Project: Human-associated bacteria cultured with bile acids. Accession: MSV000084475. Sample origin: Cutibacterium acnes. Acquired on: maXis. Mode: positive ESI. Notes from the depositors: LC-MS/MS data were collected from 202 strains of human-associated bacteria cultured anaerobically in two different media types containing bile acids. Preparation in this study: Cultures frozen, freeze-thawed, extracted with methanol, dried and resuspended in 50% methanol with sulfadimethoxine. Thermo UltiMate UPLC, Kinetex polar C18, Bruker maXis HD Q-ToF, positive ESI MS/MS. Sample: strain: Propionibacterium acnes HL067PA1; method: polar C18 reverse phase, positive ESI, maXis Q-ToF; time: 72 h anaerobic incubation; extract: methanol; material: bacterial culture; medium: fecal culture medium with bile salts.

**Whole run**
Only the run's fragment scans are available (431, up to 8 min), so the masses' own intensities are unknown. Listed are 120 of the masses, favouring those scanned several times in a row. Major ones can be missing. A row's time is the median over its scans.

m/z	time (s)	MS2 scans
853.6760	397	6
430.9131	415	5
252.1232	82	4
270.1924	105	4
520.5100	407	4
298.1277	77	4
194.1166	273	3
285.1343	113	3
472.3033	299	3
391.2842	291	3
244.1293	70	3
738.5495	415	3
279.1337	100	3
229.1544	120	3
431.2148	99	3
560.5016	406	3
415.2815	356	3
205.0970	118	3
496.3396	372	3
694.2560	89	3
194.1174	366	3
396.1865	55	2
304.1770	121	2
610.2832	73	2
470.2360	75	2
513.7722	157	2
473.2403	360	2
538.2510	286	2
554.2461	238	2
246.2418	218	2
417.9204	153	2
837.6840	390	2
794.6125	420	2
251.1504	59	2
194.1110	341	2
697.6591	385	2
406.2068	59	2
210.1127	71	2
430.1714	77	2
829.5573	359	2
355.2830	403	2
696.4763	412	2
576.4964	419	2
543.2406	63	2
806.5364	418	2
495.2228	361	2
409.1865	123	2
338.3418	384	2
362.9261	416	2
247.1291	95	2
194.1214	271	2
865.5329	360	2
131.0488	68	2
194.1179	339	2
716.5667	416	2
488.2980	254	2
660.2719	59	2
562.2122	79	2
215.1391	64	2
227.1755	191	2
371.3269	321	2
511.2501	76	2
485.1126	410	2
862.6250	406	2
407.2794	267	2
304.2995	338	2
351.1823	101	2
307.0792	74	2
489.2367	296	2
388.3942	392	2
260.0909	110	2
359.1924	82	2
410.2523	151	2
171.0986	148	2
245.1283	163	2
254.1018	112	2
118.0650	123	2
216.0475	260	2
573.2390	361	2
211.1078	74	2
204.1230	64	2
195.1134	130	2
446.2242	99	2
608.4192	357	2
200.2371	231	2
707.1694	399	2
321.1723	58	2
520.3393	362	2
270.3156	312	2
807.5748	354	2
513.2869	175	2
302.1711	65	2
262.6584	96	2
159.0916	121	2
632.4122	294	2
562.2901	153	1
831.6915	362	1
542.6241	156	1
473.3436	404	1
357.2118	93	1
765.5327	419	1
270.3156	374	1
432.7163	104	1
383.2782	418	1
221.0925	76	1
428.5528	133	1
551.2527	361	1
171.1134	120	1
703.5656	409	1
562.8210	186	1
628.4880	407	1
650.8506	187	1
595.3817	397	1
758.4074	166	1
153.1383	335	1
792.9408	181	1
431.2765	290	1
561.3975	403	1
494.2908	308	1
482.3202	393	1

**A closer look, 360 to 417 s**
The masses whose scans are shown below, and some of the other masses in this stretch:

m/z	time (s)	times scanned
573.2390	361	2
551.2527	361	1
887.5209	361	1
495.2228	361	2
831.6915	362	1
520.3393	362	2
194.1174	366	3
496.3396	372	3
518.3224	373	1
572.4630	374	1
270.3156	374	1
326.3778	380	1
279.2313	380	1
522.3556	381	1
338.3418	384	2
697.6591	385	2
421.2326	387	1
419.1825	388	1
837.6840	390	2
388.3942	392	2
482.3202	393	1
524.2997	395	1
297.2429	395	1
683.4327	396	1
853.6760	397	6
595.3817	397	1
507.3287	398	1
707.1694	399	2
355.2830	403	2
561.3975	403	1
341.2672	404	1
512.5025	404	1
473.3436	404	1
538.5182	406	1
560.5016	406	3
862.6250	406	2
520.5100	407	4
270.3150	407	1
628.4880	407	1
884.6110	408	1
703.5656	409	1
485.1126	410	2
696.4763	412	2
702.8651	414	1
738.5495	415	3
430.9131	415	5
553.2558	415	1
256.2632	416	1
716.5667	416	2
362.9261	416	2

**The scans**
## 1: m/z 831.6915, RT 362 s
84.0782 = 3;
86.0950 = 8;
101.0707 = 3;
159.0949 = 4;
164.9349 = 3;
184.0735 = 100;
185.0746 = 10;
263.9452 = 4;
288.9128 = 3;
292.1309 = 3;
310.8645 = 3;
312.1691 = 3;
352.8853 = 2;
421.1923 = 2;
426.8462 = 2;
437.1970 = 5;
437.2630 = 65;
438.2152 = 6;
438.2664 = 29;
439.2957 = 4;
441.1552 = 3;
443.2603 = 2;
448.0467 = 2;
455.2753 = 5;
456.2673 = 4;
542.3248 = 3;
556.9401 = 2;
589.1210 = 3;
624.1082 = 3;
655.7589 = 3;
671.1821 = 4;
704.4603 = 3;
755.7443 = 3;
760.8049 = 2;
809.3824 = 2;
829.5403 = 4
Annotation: Ion formula probably C47H96N2O7P+. A better scan would help confirm this.

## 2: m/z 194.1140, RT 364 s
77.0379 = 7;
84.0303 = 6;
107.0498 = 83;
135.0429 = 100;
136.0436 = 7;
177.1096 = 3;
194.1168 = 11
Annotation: No formula scored well. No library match.

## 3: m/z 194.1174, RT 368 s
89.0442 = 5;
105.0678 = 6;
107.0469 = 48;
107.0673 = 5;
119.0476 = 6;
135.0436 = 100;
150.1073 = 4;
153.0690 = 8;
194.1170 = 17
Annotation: Composition C11H16NO2+; not identified further. A better scan would help confirm this. Estimated probability 0.98.
Peaks: 135.0436 C8H7O2+ loss of C3H9N; 194.1170 C11H16NO2+ precursor
Possible structures for C11H16NO2 [M]+ (probability): (4-carboxyphenyl)methyl-trimethylazanium, C[N+](C)(C)Cc1ccc(C(=O)O)cc1, p=0.24; something else, p=0.76

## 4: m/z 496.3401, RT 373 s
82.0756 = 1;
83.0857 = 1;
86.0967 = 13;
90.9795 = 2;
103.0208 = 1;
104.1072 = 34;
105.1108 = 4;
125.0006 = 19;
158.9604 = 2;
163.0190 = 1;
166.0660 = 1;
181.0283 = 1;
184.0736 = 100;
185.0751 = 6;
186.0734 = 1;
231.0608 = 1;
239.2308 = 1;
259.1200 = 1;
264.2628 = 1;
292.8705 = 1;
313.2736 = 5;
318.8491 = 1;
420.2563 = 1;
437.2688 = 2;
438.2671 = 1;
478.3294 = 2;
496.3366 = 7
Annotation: C24H50NO7P, seen as [M+H]+: LPC 16:0. Belongs to lysophosphatidylcholine.
Peaks: 86.0967 C5H12N+; 104.1072 C5H14NO+; 125.0006 C2H6O4P+; 184.0736 C5H15NO4P+; 313.2736 C19H37O3+ loss of C5H14NO4P; 478.3294 C24H49NO6P+ loss of H2O; 496.3366 C24H51NO7P+ precursor

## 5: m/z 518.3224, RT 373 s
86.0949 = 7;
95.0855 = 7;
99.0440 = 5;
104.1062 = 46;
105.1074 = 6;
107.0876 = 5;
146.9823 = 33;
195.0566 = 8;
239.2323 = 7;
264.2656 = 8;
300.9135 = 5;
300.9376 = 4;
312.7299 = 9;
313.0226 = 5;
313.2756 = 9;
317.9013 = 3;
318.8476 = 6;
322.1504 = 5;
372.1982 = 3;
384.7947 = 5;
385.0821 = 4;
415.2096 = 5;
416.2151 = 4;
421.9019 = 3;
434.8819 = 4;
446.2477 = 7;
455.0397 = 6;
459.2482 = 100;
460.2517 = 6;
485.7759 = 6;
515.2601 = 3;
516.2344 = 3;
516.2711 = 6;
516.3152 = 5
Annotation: Comes out with scan 4, and together they fit one molecule, C24H50NO7P, as [M+H]+ there and [M+Na]+ here. Tentatively the lipid LPC 16:0 (C24H50NO7P, [M+Na]+). Estimated probability 0.67.
Peaks: 95.0855 C7H11+; 99.0440 C5H7O2+; 104.1062 C5H14NO+; 146.9823 C2H5NaO4P+; 264.2656 C16H35NNa+; 416.2151 C18H36NNaO6P+ loss of C6H14O; 459.2482 C21H41NaO7P+ loss of C3H9N

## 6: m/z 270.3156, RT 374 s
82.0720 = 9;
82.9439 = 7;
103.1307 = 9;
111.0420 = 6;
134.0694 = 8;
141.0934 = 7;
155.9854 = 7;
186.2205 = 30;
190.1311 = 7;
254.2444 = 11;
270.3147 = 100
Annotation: Composition C18H40N+; not identified further.

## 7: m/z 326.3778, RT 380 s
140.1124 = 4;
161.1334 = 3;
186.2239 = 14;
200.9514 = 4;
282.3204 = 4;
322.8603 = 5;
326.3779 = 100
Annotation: Ion formula probably C22H48N+.

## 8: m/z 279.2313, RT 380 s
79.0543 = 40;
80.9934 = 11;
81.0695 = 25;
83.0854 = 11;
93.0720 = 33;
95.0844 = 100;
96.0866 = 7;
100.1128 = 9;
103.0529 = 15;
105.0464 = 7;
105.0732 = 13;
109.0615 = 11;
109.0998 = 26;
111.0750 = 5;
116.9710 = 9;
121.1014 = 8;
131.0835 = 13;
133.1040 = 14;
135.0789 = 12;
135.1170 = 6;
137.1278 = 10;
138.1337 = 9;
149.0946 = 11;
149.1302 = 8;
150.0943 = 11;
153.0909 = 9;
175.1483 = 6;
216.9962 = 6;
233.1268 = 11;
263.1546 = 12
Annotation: Composition C18H31O2+; not identified further.

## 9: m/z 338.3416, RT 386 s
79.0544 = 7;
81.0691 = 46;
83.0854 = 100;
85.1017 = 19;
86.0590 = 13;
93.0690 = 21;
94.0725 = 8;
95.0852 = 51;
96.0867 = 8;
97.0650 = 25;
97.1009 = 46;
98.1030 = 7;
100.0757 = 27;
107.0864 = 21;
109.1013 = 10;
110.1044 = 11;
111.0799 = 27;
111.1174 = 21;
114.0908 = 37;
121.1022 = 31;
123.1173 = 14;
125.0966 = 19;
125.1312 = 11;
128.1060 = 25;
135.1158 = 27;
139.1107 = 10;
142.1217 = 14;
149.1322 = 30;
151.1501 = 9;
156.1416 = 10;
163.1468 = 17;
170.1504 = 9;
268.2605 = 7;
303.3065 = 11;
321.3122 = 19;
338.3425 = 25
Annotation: C22H44NO+; most likely C22H43NO as [M+H]+. No structure assigned. Estimated probability 0.96. Class: Fatty Acyls.
Peaks: 79.0544 C6H7+; 81.0691 C6H9+; 83.0854 C6H11+; 85.1017 C6H13+; 86.0590 C4H8NO+; 93.0690 C7H9+; 95.0852 C7H11+; 97.0650 C6H9O+; 97.1009 C7H13+; 100.0757 C5H10NO+; 109.1013 C8H13+; 111.0799 C7H11O+; 111.1174 C8H15+; 114.0908 C6H12NO+; 123.1173 C9H15+; 125.0966 C8H13O+; 128.1060 C7H14NO+; 135.1158 C10H15+; 139.1107 C9H15O+ loss of C13H29N; 142.1217 C8H16NO+ loss of C14H28; 149.1322 C11H17+; 338.3425 C22H44NO+ precursor

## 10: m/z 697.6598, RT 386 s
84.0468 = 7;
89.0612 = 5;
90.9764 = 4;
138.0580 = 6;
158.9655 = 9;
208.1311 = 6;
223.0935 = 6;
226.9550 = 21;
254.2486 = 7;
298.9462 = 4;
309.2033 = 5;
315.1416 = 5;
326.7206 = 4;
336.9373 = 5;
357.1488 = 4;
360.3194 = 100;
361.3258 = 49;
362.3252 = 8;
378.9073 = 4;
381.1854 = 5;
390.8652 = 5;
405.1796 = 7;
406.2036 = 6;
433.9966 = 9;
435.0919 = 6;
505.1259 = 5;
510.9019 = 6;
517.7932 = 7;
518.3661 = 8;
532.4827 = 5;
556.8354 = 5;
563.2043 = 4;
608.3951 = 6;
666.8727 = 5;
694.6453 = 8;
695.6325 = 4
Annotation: Appears at about the same time as scan 9, and the two masses fit one molecule, C22H43NO, as [M+H]+ there and [2M+Na]+ here. So this ion is probably C44H86N2NaO2+.

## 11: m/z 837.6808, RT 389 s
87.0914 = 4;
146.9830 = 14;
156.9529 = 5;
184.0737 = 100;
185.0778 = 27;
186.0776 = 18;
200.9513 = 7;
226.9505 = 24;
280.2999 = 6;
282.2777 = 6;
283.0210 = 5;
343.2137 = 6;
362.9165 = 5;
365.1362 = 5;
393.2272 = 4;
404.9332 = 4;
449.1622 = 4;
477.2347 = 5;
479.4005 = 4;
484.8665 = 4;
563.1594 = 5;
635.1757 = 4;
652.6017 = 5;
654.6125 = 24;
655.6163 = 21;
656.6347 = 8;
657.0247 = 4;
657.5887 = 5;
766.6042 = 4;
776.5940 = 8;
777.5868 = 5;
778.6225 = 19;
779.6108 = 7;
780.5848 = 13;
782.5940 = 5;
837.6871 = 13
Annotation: Ion formula probably C47H95N2NaO6P+. A better scan would help confirm this. Estimated probability 0.72.
Peaks: 87.0914 C4H11N2+; 146.9830 C4H4O4P+; 280.2999 C19H38N+; 282.2777 C18H36NO+; 656.6347 C44H82NO2+; 657.5887 C40H78N2NaO3+ loss of C7H17O3P; 766.6042 C43H86NNaO6P+ loss of C4H9N; 837.6871 C47H95N2NaO6P+ precursor

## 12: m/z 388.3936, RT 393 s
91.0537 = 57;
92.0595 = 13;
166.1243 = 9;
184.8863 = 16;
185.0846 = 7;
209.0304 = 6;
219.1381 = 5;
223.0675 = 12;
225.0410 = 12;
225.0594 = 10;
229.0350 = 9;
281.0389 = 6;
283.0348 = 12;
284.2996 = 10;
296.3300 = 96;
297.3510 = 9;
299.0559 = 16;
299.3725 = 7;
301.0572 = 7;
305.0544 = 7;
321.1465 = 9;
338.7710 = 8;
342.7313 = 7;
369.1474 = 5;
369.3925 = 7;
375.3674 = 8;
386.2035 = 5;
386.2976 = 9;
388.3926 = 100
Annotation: [M]+ of C27H50N; a weak lead is N-Benzyldimethylstearyl ammonium, CCCCCCCCCCCCCCCCCC[N+](C)(C)Cc1ccccc1 or something close to it. Estimated probability 0.58. Class: Benzene and substituted derivatives.
Peaks: 91.0537 C7H7+; 296.3300 C20H42N+ loss of C7H8; 297.3510 C21H45+ loss of C6H5N; 388.3926 C27H50N+ precursor

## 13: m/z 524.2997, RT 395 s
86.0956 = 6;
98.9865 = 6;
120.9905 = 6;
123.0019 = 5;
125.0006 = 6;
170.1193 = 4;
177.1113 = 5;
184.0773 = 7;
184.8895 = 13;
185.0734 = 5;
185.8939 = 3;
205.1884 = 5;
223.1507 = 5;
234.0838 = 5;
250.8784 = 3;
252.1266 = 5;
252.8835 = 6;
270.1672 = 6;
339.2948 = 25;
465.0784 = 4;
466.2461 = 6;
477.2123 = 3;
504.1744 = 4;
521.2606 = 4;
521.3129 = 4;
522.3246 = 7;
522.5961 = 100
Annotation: Composition C24H47NO9P+; not identified further. A better scan would help confirm this. Some main peaks are unassigned, so the spectrum may be mixed.

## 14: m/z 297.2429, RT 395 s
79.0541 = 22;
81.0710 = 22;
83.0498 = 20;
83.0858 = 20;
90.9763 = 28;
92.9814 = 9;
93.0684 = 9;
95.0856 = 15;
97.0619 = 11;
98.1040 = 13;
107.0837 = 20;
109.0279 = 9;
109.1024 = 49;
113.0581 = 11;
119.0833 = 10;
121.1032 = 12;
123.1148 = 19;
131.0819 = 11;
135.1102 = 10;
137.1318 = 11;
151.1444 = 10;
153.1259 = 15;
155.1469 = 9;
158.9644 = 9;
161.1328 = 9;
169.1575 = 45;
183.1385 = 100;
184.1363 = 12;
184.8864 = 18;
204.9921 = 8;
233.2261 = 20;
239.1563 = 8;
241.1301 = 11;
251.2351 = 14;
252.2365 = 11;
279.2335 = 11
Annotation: Composition C18H33O3+; not identified further.

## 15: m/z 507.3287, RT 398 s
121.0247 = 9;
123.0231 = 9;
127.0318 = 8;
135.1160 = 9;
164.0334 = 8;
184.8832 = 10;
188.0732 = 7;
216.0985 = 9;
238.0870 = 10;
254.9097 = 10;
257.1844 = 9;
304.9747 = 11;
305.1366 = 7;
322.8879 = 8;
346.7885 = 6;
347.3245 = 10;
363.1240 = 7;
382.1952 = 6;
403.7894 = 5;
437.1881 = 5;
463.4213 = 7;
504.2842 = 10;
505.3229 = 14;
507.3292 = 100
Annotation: Ion formula probably C29H47O7+. A better scan would help confirm this.

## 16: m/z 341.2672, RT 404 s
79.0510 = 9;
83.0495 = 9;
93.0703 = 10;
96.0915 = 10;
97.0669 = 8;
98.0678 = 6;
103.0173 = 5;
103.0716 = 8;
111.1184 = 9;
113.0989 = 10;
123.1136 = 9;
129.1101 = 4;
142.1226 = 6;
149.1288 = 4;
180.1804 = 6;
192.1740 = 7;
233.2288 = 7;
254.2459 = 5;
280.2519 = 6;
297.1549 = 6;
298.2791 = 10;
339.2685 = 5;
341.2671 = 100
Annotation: Ion formula probably C20H37O4+. A better scan would help confirm this.

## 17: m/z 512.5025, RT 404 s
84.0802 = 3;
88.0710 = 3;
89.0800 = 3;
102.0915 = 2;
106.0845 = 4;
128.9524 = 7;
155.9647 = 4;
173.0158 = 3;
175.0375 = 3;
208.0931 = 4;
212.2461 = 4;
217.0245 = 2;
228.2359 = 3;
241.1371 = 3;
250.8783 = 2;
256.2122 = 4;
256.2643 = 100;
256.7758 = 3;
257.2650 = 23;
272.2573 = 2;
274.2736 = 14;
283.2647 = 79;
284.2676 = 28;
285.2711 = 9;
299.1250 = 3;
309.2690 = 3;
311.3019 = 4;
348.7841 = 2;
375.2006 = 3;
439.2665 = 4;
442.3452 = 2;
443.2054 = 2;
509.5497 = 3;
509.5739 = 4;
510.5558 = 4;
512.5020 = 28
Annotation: Composition C32H66NO3+; not identified further. A better scan would help confirm this.

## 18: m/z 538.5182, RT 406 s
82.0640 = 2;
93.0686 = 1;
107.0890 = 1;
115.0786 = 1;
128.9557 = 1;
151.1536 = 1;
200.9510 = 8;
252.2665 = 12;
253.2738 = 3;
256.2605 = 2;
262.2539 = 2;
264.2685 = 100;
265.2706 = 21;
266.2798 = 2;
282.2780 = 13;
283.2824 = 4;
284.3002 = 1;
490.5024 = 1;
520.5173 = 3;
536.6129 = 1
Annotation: Lipid: Cer 18:1;O2/16:0 (C34H67NO3, [M+H]+).
Peaks: 264.2685 C18H34N+; 282.2780 C18H36NO+

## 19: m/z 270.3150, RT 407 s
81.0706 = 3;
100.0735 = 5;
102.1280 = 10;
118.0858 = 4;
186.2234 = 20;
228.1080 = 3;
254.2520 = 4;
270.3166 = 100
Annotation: Composition C18H40N+; not identified further.

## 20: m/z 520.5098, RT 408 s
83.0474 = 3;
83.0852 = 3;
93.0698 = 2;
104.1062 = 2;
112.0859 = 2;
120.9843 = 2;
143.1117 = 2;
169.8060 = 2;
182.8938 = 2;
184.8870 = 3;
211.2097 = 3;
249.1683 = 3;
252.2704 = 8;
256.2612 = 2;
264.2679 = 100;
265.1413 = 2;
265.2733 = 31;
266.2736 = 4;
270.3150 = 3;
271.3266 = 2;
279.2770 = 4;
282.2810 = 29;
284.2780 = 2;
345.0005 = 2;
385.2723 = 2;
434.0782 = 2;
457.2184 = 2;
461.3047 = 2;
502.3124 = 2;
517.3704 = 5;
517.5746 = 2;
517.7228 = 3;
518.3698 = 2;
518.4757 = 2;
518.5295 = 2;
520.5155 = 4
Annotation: Elutes with scan 18, and together they fit one molecule, C34H67NO3, as [M+H]+ there and [M+H-H2O]+ here. So this ion is probably C34H66NO2+.
Peaks: 264.2679 C18H34N+

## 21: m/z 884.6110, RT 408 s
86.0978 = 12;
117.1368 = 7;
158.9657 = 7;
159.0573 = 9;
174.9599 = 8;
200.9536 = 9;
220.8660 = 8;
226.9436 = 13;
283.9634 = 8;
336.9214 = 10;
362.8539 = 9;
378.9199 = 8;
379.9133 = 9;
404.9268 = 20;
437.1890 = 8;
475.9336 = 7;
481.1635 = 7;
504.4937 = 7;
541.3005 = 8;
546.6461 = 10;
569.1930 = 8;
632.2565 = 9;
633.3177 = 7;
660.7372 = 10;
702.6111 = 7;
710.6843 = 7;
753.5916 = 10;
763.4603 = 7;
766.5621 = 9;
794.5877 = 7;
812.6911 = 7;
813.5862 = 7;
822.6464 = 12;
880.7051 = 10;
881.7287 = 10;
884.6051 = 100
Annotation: Ion formula probably C46H87NNaO13+. This ion alone may not settle the call.

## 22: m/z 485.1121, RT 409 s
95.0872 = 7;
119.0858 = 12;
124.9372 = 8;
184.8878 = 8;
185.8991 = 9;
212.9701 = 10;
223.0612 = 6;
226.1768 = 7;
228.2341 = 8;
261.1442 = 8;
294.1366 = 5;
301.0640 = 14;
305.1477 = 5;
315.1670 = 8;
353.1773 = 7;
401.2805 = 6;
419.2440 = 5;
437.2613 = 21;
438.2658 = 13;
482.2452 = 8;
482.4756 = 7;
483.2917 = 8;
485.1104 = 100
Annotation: Ion formula probably C23H21F3N2NaO3S+. This ion alone may not settle the call.

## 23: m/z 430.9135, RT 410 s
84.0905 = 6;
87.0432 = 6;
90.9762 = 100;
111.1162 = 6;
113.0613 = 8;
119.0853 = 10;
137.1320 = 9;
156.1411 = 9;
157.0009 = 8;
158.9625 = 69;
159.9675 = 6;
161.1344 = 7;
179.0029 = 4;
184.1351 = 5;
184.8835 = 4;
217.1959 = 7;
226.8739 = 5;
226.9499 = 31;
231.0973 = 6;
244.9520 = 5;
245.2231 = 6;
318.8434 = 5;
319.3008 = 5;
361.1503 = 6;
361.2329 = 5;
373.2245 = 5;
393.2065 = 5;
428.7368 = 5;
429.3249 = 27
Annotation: Likely salt cluster ion. Estimated probability 0.80.

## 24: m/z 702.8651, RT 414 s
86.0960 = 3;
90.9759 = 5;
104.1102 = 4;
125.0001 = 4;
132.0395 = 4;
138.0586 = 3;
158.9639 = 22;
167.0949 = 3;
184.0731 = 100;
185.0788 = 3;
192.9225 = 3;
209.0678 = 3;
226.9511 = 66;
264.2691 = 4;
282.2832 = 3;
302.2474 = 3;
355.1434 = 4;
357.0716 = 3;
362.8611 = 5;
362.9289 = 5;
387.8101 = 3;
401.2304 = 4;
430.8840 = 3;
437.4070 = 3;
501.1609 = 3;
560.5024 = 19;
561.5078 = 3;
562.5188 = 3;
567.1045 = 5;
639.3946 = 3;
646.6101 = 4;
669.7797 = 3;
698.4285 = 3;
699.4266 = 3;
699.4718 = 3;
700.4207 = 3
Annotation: Likely salt cluster ion. A better scan would help confirm this. Estimated probability 0.77.

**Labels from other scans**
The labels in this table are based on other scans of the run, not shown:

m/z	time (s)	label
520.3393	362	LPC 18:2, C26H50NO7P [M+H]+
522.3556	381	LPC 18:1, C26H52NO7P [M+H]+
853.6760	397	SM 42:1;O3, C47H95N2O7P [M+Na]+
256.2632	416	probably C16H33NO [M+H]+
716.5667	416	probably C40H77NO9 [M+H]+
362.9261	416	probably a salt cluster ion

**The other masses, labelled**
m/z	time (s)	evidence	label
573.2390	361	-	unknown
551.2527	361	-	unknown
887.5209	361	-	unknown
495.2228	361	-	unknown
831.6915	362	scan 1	tentatively C47H96N2O7P+
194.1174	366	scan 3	probably C11H16NO2+
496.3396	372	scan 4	putatively LPC 16:0, C24H50NO7P [M+H]+
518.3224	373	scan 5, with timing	probably [M+Na]+ of the molecule that gives 496.3396 (putatively LPC 16:0)
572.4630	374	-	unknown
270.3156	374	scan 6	probably C18H40N+
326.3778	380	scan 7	tentatively C22H48N+
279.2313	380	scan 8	probably C18H31O2+
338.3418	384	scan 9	probably C22H43NO [M+H]+
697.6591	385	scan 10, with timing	probably [2M+Na]+ of the molecule that gives 338.3418 (C22H43NO)
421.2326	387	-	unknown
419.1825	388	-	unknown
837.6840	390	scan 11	tentatively C47H95N2NaO6P+
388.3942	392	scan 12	tentatively N-Benzyldimethylstearyl ammonium or an isomer, C27H50N [M]+, usually a lab contaminant
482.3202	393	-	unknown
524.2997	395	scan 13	probably C24H47NO9P+ (the spectrum may be mixed)
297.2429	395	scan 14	probably C18H33O3+
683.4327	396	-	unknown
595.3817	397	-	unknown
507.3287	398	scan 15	tentatively C29H47O7+
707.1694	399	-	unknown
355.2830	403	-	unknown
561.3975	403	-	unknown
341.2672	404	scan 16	tentatively C20H37O4+
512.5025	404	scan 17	probably C32H66NO3+
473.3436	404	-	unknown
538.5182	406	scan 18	Cer 18:1;O2/16:0, C34H67NO3 [M+H]+
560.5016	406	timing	probably [M+Na]+ of the molecule that gives 538.5182 (Cer 18:1;O2/16:0)
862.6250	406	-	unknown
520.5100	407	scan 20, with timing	probably [M+H-H2O]+ of the molecule that gives 538.5182 (Cer 18:1;O2/16:0)
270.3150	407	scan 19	probably C18H40N+
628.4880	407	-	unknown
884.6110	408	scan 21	tentatively C46H87NNaO13+
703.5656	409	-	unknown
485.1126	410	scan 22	tentatively C23H21F3N2NaO3S+
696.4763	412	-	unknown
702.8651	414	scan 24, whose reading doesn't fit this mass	unknown
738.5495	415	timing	probably [M+Na]+ of the molecule that gives 716.5667 (C40H77NO9)
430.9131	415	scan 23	probably a salt cluster ion
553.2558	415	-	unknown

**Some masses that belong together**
- At 372 s, 2 masses probably come from one molecule, putatively LPC 16:0 (C24H50NO7P): 496.3396 [M+H]+ and 518.3224 [M+Na]+.
- At 384 s, 2 masses probably come from one molecule, C22H43NO: 338.3418 [M+H]+ and 697.6591 [2M+Na]+.
- At 406 s, 3 masses probably come from one molecule, Cer 18:1;O2/16:0 (C34H67NO3): 538.5182 [M+H]+, 560.5016 [M+Na]+ and 520.5100 [M+H-H2O]+.
- At 416 s, 2 masses probably come from one molecule, C40H77NO9: 716.5667 [M+H]+ and 738.5495 [M+Na]+.